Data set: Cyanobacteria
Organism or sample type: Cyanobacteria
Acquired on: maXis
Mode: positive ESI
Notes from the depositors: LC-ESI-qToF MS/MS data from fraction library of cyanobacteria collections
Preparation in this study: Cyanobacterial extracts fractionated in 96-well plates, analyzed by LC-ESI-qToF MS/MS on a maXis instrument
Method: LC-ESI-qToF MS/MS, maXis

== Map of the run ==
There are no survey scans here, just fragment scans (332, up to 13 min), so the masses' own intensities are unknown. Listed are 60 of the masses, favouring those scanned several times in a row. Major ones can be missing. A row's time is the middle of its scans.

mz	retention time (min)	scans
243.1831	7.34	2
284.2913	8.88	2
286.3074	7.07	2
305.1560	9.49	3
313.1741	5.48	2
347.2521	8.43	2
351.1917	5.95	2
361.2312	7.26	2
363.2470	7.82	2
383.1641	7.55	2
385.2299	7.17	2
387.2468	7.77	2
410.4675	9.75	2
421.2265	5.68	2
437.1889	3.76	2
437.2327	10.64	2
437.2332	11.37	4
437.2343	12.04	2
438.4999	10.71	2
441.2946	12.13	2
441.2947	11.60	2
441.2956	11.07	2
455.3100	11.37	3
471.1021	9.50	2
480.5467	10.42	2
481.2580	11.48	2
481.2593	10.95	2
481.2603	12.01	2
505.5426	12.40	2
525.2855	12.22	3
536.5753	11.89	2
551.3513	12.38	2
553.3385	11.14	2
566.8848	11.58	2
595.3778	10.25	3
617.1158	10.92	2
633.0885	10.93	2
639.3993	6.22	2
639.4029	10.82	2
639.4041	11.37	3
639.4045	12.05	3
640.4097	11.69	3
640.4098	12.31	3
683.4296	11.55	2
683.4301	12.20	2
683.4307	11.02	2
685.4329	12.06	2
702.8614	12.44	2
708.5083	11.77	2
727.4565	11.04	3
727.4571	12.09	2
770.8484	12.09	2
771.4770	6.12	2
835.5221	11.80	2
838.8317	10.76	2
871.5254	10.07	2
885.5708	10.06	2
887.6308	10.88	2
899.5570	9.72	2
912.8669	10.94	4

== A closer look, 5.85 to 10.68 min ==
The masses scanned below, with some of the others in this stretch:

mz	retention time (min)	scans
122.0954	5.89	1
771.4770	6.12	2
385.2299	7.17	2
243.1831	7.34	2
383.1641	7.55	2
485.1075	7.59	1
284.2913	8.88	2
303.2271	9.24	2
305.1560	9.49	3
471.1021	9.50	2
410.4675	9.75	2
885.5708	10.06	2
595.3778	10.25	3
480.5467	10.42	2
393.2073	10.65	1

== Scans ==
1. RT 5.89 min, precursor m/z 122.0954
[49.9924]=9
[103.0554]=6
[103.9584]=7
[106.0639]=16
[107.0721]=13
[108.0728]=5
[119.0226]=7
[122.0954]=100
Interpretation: Ion formula C8H12N+; adduct and structure open. This scan alone may not settle the call.

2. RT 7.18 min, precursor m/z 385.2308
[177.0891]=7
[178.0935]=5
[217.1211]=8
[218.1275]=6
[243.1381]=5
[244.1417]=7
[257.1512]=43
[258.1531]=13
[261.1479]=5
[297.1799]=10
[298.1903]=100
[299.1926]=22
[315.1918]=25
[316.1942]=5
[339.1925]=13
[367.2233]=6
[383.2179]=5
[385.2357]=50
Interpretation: Tentative composition C22H34NaO4+. Estimated probability 0.60.
Assigned peaks:
m/z 385.2357 C22H34NaO4+ precursor
m/z 367.2233 C22H32NaO3+
m/z 339.1925 C20H28NaO3+
m/z 297.1799 C18H26NaO2+

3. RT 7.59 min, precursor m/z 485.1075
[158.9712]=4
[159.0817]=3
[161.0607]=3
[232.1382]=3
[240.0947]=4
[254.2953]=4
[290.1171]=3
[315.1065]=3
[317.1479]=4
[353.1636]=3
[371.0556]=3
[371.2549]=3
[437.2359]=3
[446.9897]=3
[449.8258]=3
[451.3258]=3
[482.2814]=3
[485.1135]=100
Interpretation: Tentative composition C23H21F3N2NaO3S+. This ion alone may not settle the call.

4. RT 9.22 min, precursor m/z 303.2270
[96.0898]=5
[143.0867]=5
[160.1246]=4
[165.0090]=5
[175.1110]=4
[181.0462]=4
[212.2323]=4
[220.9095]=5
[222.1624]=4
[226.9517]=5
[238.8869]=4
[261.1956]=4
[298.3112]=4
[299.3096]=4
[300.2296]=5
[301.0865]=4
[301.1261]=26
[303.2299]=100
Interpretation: Tentative composition C18H32NaO2+. This ion alone may not settle the call.

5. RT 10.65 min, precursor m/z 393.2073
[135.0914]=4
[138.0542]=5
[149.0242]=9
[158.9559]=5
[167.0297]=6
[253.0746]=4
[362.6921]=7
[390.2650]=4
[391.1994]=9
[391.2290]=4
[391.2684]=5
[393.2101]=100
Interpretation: Tentative composition C25H29O4+.

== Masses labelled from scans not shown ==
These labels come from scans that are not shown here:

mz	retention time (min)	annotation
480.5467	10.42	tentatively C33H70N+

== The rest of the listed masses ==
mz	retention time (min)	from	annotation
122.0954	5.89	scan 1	probably C8H12N+
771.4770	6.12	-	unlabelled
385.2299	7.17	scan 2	tentatively C22H34NaO4+
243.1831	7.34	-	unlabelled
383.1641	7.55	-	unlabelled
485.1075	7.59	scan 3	tentatively C23H21F3N2NaO3S+
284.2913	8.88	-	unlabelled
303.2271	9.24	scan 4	tentatively C18H32NaO2+
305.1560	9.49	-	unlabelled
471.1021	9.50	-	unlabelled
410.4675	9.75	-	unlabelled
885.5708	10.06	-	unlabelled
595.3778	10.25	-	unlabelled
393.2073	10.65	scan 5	tentatively C25H29O4+, in a PEG-type series, so probably a contaminant